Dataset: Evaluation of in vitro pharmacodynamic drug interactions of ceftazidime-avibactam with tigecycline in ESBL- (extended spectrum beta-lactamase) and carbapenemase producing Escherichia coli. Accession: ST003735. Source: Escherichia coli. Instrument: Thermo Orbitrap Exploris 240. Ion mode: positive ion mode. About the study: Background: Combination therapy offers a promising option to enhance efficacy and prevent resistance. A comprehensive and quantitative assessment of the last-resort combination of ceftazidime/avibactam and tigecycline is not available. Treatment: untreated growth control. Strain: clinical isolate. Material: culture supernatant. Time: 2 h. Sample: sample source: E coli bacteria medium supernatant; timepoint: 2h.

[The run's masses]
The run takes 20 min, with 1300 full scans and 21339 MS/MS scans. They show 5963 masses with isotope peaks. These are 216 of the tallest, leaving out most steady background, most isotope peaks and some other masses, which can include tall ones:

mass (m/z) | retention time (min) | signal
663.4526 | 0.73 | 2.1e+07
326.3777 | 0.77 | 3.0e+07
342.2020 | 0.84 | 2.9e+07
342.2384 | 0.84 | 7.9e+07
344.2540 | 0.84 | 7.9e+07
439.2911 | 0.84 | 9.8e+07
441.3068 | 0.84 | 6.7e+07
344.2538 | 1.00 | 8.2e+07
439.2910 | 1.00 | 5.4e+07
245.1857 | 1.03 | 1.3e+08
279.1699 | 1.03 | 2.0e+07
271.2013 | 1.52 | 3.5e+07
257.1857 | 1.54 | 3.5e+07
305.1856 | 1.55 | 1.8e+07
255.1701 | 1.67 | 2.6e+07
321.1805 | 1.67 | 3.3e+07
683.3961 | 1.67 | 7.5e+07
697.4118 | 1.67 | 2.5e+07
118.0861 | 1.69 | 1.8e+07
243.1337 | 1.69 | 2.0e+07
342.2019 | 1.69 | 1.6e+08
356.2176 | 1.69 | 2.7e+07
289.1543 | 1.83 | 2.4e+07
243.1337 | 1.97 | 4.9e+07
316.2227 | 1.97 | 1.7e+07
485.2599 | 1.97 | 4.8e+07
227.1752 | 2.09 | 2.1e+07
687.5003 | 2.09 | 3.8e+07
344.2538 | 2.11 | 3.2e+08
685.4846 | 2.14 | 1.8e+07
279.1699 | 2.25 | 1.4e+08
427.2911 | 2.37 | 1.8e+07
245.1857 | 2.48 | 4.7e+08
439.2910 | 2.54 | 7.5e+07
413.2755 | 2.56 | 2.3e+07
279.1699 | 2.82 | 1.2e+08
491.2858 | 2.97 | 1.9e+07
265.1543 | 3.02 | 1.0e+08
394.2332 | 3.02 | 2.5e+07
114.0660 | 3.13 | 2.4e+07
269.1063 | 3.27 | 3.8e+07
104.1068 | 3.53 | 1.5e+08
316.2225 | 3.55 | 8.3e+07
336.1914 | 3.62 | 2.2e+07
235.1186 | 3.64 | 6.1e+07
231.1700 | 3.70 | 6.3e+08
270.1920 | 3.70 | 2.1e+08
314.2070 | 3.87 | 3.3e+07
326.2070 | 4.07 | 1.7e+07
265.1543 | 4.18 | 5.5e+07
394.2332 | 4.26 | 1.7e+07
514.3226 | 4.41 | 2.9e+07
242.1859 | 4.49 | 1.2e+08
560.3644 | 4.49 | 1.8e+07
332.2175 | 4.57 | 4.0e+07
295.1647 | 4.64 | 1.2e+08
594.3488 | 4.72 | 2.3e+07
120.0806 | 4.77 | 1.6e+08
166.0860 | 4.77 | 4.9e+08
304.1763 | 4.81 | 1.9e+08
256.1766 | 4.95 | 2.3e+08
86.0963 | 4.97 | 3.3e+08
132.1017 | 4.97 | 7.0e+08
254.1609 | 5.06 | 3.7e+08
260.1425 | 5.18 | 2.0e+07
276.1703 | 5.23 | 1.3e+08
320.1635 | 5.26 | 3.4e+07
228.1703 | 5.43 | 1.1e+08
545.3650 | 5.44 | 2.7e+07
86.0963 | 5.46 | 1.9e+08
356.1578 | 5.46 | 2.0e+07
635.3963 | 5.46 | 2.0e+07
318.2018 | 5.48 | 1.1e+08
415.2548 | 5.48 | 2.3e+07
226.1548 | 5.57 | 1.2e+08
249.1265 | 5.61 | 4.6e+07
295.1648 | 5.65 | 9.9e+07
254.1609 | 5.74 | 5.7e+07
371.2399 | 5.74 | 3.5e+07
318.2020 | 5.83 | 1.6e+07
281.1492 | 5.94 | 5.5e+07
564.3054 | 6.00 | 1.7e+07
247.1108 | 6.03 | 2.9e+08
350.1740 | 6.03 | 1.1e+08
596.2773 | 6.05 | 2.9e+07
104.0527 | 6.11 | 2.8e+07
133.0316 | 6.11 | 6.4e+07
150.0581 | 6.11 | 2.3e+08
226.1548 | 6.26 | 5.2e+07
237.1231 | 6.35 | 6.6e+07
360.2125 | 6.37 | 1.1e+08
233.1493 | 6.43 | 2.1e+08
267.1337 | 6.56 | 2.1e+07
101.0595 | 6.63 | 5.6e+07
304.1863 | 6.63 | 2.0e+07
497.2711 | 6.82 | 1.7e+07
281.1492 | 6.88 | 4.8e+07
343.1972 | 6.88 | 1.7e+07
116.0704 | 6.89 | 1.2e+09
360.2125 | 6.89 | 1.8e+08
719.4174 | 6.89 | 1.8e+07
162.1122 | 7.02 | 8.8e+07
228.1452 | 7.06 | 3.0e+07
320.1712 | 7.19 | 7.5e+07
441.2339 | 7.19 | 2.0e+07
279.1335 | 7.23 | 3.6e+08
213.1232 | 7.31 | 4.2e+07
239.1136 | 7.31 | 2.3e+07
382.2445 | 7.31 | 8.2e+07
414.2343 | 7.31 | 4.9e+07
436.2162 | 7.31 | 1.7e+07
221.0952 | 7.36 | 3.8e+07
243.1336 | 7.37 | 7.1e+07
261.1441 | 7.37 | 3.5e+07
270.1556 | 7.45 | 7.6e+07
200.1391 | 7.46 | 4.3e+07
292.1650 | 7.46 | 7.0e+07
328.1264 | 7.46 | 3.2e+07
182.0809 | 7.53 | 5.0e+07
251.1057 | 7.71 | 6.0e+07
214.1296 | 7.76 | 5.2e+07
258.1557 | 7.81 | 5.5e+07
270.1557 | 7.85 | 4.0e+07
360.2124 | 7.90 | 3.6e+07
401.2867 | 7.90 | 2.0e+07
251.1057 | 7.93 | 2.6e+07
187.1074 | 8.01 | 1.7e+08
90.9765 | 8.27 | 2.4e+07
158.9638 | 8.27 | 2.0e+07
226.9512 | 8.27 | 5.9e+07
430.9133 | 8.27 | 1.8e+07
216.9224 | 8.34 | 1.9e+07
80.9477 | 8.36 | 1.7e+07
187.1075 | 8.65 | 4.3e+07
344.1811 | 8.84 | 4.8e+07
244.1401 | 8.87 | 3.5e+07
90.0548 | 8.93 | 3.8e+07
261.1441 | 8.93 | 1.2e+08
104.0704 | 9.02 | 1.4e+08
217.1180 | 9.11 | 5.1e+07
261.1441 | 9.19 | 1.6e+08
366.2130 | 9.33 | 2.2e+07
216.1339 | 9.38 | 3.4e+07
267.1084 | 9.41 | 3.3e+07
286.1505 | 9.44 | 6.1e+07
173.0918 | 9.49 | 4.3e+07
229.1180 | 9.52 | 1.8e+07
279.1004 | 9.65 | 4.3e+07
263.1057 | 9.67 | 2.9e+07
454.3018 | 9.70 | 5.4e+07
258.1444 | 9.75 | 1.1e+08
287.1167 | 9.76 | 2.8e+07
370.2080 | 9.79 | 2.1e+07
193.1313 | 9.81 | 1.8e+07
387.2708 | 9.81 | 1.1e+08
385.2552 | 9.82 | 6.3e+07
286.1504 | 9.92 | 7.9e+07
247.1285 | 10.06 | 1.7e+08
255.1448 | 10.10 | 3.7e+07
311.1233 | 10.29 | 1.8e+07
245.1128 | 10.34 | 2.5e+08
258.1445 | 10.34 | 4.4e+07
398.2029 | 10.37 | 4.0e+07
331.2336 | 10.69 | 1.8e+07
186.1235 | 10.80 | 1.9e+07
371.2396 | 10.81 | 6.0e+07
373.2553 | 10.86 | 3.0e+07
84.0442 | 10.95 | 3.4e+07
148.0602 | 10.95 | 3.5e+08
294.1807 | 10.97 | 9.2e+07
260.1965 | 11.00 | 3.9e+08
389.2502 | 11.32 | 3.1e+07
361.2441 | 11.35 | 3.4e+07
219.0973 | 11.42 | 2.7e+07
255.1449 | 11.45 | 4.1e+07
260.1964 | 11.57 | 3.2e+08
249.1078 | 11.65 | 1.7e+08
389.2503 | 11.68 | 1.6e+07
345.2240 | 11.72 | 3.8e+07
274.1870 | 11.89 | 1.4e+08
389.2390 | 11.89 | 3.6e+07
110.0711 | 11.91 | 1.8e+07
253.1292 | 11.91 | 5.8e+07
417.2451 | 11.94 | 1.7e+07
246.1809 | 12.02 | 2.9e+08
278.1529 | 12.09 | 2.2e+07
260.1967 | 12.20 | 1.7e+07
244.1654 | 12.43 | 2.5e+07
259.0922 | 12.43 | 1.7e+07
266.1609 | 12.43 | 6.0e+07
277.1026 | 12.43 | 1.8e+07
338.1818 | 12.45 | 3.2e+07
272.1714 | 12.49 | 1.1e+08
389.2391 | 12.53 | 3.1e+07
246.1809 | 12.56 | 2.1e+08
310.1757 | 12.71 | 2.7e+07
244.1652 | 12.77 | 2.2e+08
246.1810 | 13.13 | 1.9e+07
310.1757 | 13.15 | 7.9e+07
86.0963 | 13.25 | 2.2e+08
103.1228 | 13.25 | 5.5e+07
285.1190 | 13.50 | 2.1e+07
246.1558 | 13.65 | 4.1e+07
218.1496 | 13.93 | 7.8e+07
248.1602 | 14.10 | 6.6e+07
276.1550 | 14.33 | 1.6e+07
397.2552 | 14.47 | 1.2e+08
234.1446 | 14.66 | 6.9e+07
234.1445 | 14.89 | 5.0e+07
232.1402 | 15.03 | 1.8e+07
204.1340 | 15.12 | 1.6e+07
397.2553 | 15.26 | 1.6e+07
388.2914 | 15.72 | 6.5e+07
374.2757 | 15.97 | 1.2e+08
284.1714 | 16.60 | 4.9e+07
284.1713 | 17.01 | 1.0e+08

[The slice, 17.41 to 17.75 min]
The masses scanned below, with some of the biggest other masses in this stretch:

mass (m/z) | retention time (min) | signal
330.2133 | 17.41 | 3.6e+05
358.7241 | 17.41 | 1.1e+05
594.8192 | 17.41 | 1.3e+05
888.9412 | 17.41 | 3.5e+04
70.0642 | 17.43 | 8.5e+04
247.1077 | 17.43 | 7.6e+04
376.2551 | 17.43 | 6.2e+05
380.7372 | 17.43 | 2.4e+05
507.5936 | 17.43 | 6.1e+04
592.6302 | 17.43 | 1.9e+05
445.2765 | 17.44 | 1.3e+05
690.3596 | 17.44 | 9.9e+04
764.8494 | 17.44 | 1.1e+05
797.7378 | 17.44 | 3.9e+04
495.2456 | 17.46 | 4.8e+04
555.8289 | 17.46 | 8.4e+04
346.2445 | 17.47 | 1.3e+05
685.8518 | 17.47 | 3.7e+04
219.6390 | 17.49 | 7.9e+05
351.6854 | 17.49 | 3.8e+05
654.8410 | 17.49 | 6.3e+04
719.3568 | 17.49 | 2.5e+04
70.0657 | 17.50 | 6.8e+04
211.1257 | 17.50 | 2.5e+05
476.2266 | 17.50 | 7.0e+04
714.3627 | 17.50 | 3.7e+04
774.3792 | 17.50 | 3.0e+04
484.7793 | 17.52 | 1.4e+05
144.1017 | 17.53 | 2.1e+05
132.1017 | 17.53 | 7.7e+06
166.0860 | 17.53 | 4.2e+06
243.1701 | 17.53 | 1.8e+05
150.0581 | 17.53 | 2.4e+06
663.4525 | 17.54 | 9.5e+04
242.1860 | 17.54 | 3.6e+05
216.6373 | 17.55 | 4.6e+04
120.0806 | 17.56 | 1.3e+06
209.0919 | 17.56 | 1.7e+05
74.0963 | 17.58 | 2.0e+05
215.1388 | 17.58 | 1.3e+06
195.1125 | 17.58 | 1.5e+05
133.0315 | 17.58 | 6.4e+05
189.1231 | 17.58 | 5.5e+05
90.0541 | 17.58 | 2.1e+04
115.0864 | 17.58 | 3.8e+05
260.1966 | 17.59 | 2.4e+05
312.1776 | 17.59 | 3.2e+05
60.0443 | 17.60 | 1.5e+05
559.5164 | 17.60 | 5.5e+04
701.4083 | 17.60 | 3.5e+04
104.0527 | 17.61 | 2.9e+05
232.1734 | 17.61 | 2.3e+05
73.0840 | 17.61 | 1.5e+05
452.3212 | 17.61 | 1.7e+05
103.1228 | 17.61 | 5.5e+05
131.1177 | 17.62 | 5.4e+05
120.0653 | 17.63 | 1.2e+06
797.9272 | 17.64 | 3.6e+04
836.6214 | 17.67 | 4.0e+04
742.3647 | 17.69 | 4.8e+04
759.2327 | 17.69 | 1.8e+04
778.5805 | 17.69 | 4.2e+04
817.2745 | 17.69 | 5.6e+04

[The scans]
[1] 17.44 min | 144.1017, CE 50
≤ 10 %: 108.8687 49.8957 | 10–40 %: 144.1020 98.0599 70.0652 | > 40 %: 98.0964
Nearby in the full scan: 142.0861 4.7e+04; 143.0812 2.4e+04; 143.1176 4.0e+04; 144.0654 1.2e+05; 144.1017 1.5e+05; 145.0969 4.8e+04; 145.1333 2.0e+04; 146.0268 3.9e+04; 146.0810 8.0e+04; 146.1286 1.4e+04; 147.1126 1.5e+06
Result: Ion formula C7H14NO2+; adduct and structure open.
Peak formulas, by exact mass:
- 70.0652 C4H8N+ (loss of C3H6O2)
- 98.0599 C5H8NO+ (loss of C2H6O)
- 98.0964 C6H12N+ (loss of CH2O2)
- 144.1020 C7H14NO2+ precursor

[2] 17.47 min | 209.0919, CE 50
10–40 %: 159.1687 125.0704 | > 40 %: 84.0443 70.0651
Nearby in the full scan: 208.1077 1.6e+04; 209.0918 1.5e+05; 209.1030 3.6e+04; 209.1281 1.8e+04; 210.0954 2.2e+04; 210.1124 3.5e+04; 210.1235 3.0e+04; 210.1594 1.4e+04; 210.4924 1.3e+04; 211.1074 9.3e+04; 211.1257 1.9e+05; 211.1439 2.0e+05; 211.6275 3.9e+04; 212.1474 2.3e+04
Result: Ion formula C10H13N2O3+; adduct and structure open.
Possible structures for C10H14N2O4 [M+H-H2O]+ (probability):
- 10% PyroGlu-Pro, O=C1CCC(C(=O)N2CCCC2C(=O)O)N1
- 90% something else
Peak formulas, by exact mass:
- 70.0651 C4H8N+ (loss of C6H5NO3)
- 84.0443 C4H6NO+ (loss of C6H7NO2)
- 125.0704 C6H9N2O+ (loss of C4H4O2)

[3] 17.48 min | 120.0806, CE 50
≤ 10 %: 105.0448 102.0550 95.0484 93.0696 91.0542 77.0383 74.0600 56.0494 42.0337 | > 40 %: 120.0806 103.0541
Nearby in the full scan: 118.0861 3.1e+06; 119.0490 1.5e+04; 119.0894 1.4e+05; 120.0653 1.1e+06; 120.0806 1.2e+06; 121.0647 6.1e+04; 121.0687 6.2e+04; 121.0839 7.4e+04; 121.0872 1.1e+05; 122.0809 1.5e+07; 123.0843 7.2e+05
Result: Ion formula C8H10N+; adduct and structure open. May be an in-source fragment.
Peak formulas, by exact mass:
- 56.0494 C3H6N+ (loss of C5H4)
- 77.0383 C6H5+ (loss of C2H5N)
- 91.0542 C7H7+ (loss of CH3N)
- 93.0696 C7H9+ (loss of HCN)
- 103.0541 C8H7+ (loss of NH3)
- 120.0806 C8H10N+ precursor

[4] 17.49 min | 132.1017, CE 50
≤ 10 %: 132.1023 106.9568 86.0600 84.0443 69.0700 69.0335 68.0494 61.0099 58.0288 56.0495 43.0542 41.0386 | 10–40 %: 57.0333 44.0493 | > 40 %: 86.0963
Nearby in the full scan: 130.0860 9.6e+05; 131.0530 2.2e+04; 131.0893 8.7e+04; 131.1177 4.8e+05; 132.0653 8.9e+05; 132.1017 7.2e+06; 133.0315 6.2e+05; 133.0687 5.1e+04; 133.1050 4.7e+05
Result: Formula C6H13NO2, ion [M+H]+. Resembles Leucine (CC(C)CC(N)C(=O)O) but not peak for peak; possibly an isomer. Could also be Norleucine (CCCCC(N)C(=O)O).
Peak formulas, by exact mass:
- 41.0386 C3H5+ (loss of C3H9NO2)
- 43.0542 C3H7+ (loss of C3H7NO2)
- 44.0493 C2H6N+ (loss of C4H8O2)
- 69.0700 C5H9+ (loss of CH5NO2)
- 86.0963 C5H12N+ (loss of CH2O2)
- 132.1023 C6H14NO2+ precursor

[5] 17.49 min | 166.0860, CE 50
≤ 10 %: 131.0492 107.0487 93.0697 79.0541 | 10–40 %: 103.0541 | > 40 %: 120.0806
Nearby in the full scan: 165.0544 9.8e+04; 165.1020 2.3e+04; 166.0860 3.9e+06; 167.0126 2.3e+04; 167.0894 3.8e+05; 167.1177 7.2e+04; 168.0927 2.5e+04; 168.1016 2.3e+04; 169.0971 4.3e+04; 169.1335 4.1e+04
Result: Phenylalanine, C9H11NO2, [M+H]+, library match (level 2). SMILES NC(Cc1ccccc1)C(=O)O.
Peak formulas, by exact mass:
- 79.0541 C6H7+ (loss of C3H5NO2)
- 93.0697 C7H9+ (loss of C2H3NO2)
- 103.0541 C8H7+ (loss of CH5NO2)
- 107.0487 C7H7O+ (loss of C2H5NO)
- 120.0806 C8H10N+ (loss of CH2O2)
- 131.0492 C9H7O+ (loss of H2O + NH3)

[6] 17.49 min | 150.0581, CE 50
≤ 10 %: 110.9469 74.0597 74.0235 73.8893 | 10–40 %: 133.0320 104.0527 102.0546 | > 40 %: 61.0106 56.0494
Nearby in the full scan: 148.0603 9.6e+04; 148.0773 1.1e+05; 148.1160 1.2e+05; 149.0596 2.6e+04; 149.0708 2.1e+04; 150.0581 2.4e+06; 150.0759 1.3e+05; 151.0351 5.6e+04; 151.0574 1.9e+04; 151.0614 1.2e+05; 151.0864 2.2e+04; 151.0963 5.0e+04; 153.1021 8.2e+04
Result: Level 2: Methionine | C5H11NO2S | [M+H]+ | CSCCC(N)C(=O)O.
Peak formulas, by exact mass:
- 56.0494 C3H6N+ (loss of C2H6O2S)
- 61.0106 C2H5S+ (loss of C3H7NO2)
- 102.0546 C4H8NO2+ (loss of CH4S)
- 104.0527 C4H10NS+ (loss of CH2O2)
- 133.0320 C5H9O2S+ (loss of NH3)

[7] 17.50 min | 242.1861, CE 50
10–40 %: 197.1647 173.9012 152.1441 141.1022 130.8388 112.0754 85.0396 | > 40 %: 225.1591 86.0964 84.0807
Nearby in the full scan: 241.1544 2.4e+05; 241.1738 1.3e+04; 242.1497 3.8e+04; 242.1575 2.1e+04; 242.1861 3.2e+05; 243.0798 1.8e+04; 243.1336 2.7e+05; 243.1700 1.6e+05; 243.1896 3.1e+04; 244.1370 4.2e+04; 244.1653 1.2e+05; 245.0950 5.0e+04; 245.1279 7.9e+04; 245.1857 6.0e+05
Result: Ion C12H24N3O2+, likely [M+H]+ of C12H23N3O2; structure open.
Possible structures for C12H23N3O2 [M+H]+ (probability):
- 34% 3-(4-aminobutyl)-6-(2-methylpropyl)piperazine-2,5-dione, CC(C)CC1NC(=O)C(CCCCN)NC1=O
- 12% 3-(4-aminobutyl)-6-[(2S)-butan-2-yl]piperazine-2,5-dione, CCC(C)C1NC(=O)C(CCCCN)NC1=O (in silico)
- 54% something else
Peak formulas, by exact mass:
- 84.0807 C5H10N+ (loss of C7H14N2O2)
- 85.0396 C3H5N2O+ (loss of C9H19NO)
- 86.0964 C5H12N+ (loss of C7H12N2O2)
- 112.0754 C6H10NO+ (loss of C6H14N2O)
- 141.1022 C7H13N2O+ (loss of C5H11NO)
- 152.1441 C10H18N+ (loss of C2H6N2O2)
- 197.1647 C11H21N2O+ (loss of CH3NO)
- 225.1591 C12H21N2O2+ (loss of NH3)

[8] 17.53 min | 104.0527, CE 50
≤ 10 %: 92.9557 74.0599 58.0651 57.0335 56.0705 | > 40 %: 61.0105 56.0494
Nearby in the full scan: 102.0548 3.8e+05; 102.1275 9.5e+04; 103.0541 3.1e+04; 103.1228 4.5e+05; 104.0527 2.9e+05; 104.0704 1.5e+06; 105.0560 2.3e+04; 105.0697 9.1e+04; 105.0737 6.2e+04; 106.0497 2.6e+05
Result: Ion C4H10NS+, likely [M+H]+ of C4H9NS; structure open.
Possible structures for C4H9NS [M+H]+ (probability):
- 17% CSCCC=N (in silico)
- 10% 1-(methylsulfanylmethyl)aziridine, CSCN1CC1
- 5% N-(methylsulfanylmethyl)ethenamine, C=CNCSC
- 68% something else
Peak formulas, by exact mass:
- 56.0494 C3H6N+ (loss of CH4S)
- 58.0651 C3H8N+ (loss of CH2S)
- 61.0105 C2H5S+ (loss of C2H5N)

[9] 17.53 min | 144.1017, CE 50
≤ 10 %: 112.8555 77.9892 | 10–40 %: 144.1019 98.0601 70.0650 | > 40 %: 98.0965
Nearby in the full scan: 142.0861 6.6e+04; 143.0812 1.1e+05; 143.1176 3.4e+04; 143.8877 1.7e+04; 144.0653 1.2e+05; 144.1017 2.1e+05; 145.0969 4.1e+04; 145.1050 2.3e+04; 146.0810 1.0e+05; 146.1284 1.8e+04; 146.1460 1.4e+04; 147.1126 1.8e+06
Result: Ion formula C7H14NO2+; adduct and structure open.
Peak formulas, by exact mass:
- 70.0650 C4H8N+ (loss of C3H6O2)
- 98.0601 C5H8NO+ (loss of C2H6O)
- 98.0965 C6H12N+ (loss of CH2O2)
- 144.1019 C7H14NO2+ precursor

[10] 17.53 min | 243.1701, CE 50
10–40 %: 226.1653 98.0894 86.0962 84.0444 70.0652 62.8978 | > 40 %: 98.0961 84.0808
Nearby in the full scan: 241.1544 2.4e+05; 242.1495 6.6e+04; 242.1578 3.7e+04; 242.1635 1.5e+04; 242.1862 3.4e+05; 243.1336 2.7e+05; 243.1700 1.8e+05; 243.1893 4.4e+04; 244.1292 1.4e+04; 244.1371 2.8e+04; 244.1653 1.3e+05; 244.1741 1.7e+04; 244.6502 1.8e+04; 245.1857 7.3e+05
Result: Ion formula C12H23N2O3+; adduct and structure open.
Peak formulas, by exact mass:
- 70.0652 C4H8N+ (loss of C8H15NO3)
- 84.0444 C4H6NO+ (loss of C8H17NO2)
- 84.0808 C5H10N+ (loss of C7H13NO3)
- 86.0962 C5H12N+ (loss of C7H11NO3)
- 98.0961 C6H12N+ (loss of C6H11NO3)

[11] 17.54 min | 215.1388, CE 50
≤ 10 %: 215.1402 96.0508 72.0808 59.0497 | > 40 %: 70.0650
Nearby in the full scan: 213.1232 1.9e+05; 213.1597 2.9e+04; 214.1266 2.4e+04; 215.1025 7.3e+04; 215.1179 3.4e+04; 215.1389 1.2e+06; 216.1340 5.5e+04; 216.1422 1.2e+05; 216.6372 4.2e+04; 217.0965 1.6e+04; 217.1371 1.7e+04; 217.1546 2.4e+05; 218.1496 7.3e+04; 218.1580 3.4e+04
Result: Ion formula C10H19N2O3+; adduct and structure open.
Peak formulas, by exact mass:
- 70.0650 C4H8N+ (loss of C6H11NO3)
- 215.1402 C10H19N2O3+ precursor

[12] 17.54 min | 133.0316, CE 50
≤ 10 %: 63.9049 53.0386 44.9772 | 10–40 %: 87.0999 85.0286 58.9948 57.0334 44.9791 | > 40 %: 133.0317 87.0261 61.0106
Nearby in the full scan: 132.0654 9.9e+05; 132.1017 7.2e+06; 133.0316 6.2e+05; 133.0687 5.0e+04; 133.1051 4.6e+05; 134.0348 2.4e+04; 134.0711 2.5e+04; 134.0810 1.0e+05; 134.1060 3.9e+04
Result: Ion formula C5H9O2S+; adduct and structure open.
Peak formulas, by exact mass:
- 44.9791 CHS+ (loss of C4H8O2)
- 53.0386 C4H5+ (loss of CH4O2S)
- 57.0334 C3H5O+ (loss of C2H4OS)
- 58.9948 C2H3S+ (loss of C3H6O2)
- 61.0106 C2H5S+ (loss of C3H4O2)
- 85.0286 C4H5O2+ (loss of CH4S)
- 87.0261 C4H7S+ (loss of CH2O2)
- 133.0317 C5H9O2S+ precursor

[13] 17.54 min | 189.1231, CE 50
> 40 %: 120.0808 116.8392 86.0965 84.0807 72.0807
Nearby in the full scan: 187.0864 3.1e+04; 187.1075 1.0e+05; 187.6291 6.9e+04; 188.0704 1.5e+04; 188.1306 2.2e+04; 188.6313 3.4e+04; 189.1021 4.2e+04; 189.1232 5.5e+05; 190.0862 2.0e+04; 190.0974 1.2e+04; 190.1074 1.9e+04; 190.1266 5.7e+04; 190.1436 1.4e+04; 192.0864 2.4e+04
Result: Ion C8H17N2O3+, likely [M+H]+ of C8H16N2O3; structure open.
Possible structures for C8H16N2O3 [M+H]+ (probability):
- 9% Gly-Ile, CCC(C)C(NC(=O)CN)C(=O)O
- 3% Ala-Val, CC(N)C(=O)NC(C(=O)O)C(C)C
- 88% something else
Peak formulas, by exact mass:
- 72.0807 C4H10N+ (loss of C4H7NO3)
- 84.0807 C5H10N+ (loss of C3H7NO3)
- 86.0965 C5H12N+ (loss of C3H5NO3)

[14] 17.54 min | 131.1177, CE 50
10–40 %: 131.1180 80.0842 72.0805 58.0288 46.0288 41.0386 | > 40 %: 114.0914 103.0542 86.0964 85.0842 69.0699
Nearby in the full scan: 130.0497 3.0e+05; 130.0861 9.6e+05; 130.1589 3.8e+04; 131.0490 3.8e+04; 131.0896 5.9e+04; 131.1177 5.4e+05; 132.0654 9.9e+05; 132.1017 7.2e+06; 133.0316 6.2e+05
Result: Ion C6H15N2O+, likely [M+H]+ of C6H14N2O; structure open.
Possible structures for C6H14N2O [M+H]+ (probability):
- 45% N-(5-aminopentyl)formamide, NCCCCCNC=O
- 55% something else
Peak formulas, by exact mass:
- 41.0386 C3H5+ (loss of C3H10N2O)
- 46.0288 CH4NO+ (loss of C5H11N)
- 58.0288 C2H4NO+ (loss of C4H11N)
- 69.0699 C5H9+ (loss of CH6N2O)
- 72.0805 C4H10N+ (loss of C2H5NO)
- 86.0964 C5H12N+ (loss of CH3NO)
- 114.0914 C6H12NO+ (loss of NH3)
- 131.1180 C6H15N2O+ precursor

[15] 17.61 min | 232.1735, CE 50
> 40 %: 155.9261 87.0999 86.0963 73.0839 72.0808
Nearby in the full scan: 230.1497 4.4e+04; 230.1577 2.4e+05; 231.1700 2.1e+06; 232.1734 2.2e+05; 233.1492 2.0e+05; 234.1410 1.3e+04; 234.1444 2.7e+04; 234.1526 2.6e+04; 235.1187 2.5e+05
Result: Ion formula C11H23N2O3+; adduct and structure open. What was isolated is the M+1 isotope of that ion.

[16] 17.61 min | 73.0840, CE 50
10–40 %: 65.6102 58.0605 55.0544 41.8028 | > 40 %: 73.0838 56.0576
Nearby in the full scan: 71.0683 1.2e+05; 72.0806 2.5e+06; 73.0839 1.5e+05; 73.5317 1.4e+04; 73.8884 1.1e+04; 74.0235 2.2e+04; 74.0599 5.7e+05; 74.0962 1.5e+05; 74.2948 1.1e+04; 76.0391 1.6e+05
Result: Ion formula C4H10N+; adduct and structure open. What was isolated is the M+1 isotope of that ion.

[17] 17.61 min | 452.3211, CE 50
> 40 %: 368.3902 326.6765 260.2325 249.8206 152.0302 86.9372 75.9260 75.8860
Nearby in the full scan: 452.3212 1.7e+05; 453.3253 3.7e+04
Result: Best ion formula, uncertain: C22H46NO8+. A better scan would help confirm this. Much of the strong signal is not assigned to this ion.

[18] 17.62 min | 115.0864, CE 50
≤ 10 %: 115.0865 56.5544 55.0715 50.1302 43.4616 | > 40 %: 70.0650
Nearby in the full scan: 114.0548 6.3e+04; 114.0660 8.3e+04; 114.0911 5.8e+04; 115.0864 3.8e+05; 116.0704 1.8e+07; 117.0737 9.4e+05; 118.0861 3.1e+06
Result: Ion formula C5H11N2O+; adduct and structure open. Class: Carboxylic acids and derivatives. A better scan would help confirm this.
Peak formulas, by exact mass:
- 70.0650 C4H8N+ (loss of CH3NO)
- 115.0865 C5H11N2O+ precursor

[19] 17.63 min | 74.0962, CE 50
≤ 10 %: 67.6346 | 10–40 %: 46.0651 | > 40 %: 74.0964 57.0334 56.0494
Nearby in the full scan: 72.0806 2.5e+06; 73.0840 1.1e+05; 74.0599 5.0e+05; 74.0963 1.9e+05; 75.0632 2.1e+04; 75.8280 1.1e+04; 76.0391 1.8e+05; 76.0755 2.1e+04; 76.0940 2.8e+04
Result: Ion C4H12N+, likely [M+H]+ of C4H11N; structure open. The spectrum may be mixed.

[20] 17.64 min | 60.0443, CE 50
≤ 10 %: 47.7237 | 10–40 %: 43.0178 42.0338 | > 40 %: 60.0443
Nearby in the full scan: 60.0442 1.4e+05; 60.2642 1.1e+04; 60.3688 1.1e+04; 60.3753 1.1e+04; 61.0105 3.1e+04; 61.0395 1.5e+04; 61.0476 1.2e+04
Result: [M+H]+ of C2H5NO, probably Acetamide, CC(N)=O. Class: Carboximidic acids and derivatives.
Possible structures for C2H5NO [M+H]+ (probability):
- 81% Acetamide, CC(N)=O
- 19% something else
Peak formulas, by exact mass:
- 42.0338 C2H4N+ (loss of H2O)
- 43.0178 C2H3O+ (loss of NH3)
- 60.0443 C2H6NO+ precursor

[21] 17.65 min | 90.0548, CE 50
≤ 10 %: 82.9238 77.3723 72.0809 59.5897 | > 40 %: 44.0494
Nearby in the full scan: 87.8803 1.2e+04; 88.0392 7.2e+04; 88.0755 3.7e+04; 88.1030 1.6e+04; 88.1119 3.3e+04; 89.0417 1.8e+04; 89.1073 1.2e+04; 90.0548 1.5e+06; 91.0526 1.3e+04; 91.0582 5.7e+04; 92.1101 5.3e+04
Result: Ion C3H8NO2+, likely [M+H]+ of C3H7NO2; structure open.
Possible structures for C3H7NO2 [M+H]+ (probability):
- 34% Alanine, CC(N)C(=O)O
- 4% Sarcosine, CNCC(=O)O
- 4% beta-Alanine, NCCC(=O)O
- 58% something else
Peak formulas, by exact mass:
- 44.0494 C2H6N+ (loss of CH2O2)

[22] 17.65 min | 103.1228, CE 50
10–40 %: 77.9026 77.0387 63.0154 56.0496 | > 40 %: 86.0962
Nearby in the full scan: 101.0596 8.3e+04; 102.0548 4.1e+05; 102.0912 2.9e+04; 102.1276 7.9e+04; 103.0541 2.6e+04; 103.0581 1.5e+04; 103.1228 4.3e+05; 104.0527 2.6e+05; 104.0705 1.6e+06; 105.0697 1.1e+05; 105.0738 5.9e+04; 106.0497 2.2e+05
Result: Ion C5H15N2+, likely [M+H]+ of C5H14N2; structure open.
Possible structures for C5H14N2 [M+H]+ (probability):
- 34% Cadaverine, NCCCCCN
- 7% Dimethylaminopropylamine, CN(C)CCCN
- 6% N-Isopropylethylenediamine, CC(C)NCCN
- 53% something else
Peak formulas, by exact mass:
- 56.0496 C3H6N+
- 86.0962 C5H12N+ (loss of NH3)

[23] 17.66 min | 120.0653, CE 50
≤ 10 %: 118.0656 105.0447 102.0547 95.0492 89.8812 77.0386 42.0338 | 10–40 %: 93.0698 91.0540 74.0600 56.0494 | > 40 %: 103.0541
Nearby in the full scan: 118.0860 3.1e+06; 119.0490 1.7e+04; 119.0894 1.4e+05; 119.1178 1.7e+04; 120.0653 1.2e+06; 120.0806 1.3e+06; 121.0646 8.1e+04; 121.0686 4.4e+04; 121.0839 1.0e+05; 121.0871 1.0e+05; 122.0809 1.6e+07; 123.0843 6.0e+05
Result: Ion formula C4H10NO3+; adduct and structure open. The spectrum may be mixed.

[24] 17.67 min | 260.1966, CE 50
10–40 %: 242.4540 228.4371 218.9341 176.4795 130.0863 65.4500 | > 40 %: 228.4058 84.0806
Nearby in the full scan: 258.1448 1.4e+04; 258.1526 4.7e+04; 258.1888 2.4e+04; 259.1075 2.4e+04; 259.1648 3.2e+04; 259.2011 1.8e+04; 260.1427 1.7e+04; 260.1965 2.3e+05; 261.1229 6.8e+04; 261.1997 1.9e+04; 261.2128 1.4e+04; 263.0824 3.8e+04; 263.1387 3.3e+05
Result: Best ion formula, uncertain: C12H26N3O3+. Much of the strong signal is not assigned to this ion.

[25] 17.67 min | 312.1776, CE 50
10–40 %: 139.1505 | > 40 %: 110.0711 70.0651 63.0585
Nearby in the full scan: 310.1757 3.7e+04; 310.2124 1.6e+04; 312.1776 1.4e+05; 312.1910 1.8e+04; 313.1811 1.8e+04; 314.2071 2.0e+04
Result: Ion C12H22N7O3+, likely [M+H]+ of C12H21N7O3; structure open.
Possible structures for C12H21N7O3 [M+H]+ (probability):
- 44% histidylarginine, NC(N)=NCCCC(NC(=O)C(N)Cc1cnc[nH]1)C(=O)O
- 56% something else
Peak formulas, by exact mass:
- 70.0651 C4H8N+
- 110.0711 C5H8N3+

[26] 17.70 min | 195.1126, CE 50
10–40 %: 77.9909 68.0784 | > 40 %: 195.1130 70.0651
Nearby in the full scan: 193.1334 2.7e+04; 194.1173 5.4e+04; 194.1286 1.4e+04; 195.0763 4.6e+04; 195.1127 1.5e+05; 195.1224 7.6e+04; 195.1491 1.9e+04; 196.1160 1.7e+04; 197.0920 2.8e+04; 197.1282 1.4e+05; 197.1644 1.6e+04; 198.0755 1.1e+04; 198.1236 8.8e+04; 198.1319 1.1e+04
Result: Ion C10H15N2O2+, likely [M+H]+ of C10H14N2O2; structure open.
Peak formulas, by exact mass:
- 70.0651 C4H8N+ (loss of C6H7NO2)
- 195.1130 C10H15N2O2+ precursor

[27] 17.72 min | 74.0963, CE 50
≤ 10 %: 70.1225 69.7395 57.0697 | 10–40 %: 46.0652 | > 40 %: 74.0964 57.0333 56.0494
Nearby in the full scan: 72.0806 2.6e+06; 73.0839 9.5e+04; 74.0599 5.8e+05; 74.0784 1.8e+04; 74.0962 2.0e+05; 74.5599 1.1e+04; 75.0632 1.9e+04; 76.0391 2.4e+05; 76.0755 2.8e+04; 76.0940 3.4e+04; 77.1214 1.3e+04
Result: Ion C4H12N+, likely [M+H]+ of C4H11N; structure open. The spectrum may be mixed.

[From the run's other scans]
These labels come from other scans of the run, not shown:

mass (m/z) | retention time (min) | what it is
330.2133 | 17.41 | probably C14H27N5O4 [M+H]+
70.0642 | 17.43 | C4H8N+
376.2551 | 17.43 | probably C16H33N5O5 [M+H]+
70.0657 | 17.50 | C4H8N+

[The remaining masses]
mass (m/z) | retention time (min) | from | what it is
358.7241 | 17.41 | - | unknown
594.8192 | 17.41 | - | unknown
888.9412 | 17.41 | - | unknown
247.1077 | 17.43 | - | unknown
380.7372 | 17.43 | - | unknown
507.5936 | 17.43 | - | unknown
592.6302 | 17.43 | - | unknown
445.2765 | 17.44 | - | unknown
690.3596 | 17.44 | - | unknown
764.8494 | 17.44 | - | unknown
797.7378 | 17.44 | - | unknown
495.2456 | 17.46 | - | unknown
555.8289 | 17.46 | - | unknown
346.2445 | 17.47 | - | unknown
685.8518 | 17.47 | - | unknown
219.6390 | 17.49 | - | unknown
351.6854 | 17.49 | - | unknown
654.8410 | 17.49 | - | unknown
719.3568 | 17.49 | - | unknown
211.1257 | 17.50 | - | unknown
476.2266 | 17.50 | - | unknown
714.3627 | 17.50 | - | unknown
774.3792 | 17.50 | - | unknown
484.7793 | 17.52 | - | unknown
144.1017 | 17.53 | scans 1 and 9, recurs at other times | C7H14NO2+ (perhaps background, or a peak's tail)
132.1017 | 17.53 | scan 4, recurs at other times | tentatively Leucine or an isomer, C6H13NO2 [M+H]+ (perhaps background, or a peak's tail)
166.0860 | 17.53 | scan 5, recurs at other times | putatively Phenylalanine, C9H11NO2 [M+H]+ (perhaps background, or a peak's tail)
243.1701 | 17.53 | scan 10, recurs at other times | C12H23N2O3+ (perhaps background, or a peak's tail)
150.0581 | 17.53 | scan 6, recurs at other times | putatively Methionine, C5H11NO2S [M+H]+ (perhaps background, or a peak's tail)
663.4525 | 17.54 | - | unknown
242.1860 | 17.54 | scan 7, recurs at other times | probably C12H23N3O2 [M+H]+ (perhaps background, or a peak's tail)
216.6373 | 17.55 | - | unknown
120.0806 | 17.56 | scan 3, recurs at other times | C8H10N+ (perhaps background, or a peak's tail)
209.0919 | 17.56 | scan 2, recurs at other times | C10H13N2O3+ (perhaps background, or a peak's tail)
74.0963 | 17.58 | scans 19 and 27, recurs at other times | probably C4H11N [M+H]+ (the spectrum may be mixed) (perhaps background, or a peak's tail)
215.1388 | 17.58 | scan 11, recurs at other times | C10H19N2O3+ (perhaps background, or a peak's tail)
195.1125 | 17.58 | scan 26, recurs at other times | probably C10H14N2O2 [M+H]+ (perhaps background, or a peak's tail)
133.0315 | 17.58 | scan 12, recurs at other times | C5H9O2S+ (perhaps background, or a peak's tail)
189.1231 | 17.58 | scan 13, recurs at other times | probably C8H16N2O3 [M+H]+ (perhaps background, or a peak's tail)
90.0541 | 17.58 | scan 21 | probably C3H7NO2 [M+H]+
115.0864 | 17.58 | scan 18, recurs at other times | probably C5H11N2O+ (perhaps background, or a peak's tail)
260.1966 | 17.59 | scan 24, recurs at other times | tentatively C12H26N3O3+ (the spectrum may be mixed) (perhaps background, or a peak's tail)
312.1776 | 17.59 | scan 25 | probably C12H21N7O3 [M+H]+
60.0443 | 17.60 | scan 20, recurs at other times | likely Acetamide, C2H5NO [M+H]+ (perhaps background, or a peak's tail)
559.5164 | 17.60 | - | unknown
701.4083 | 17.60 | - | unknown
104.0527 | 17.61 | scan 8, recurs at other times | probably C4H9NS [M+H]+ (perhaps background, or a peak's tail)
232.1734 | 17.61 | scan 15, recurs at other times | perhaps an isotope peak of C11H23N2O3+ (perhaps background, or a peak's tail)
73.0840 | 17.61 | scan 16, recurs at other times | perhaps an isotope peak of C4H10N+ (perhaps background, or a peak's tail)
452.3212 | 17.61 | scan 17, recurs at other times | tentatively C22H46NO8+ (the spectrum may be mixed) (perhaps background, or a peak's tail)
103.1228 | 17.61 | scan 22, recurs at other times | probably C5H14N2 [M+H]+ (perhaps background, or a peak's tail)
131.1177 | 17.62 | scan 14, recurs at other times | probably C6H14N2O [M+H]+ (perhaps background, or a peak's tail)
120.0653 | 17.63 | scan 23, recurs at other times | probably C4H10NO3+ (the spectrum may be mixed) (perhaps background, or a peak's tail)
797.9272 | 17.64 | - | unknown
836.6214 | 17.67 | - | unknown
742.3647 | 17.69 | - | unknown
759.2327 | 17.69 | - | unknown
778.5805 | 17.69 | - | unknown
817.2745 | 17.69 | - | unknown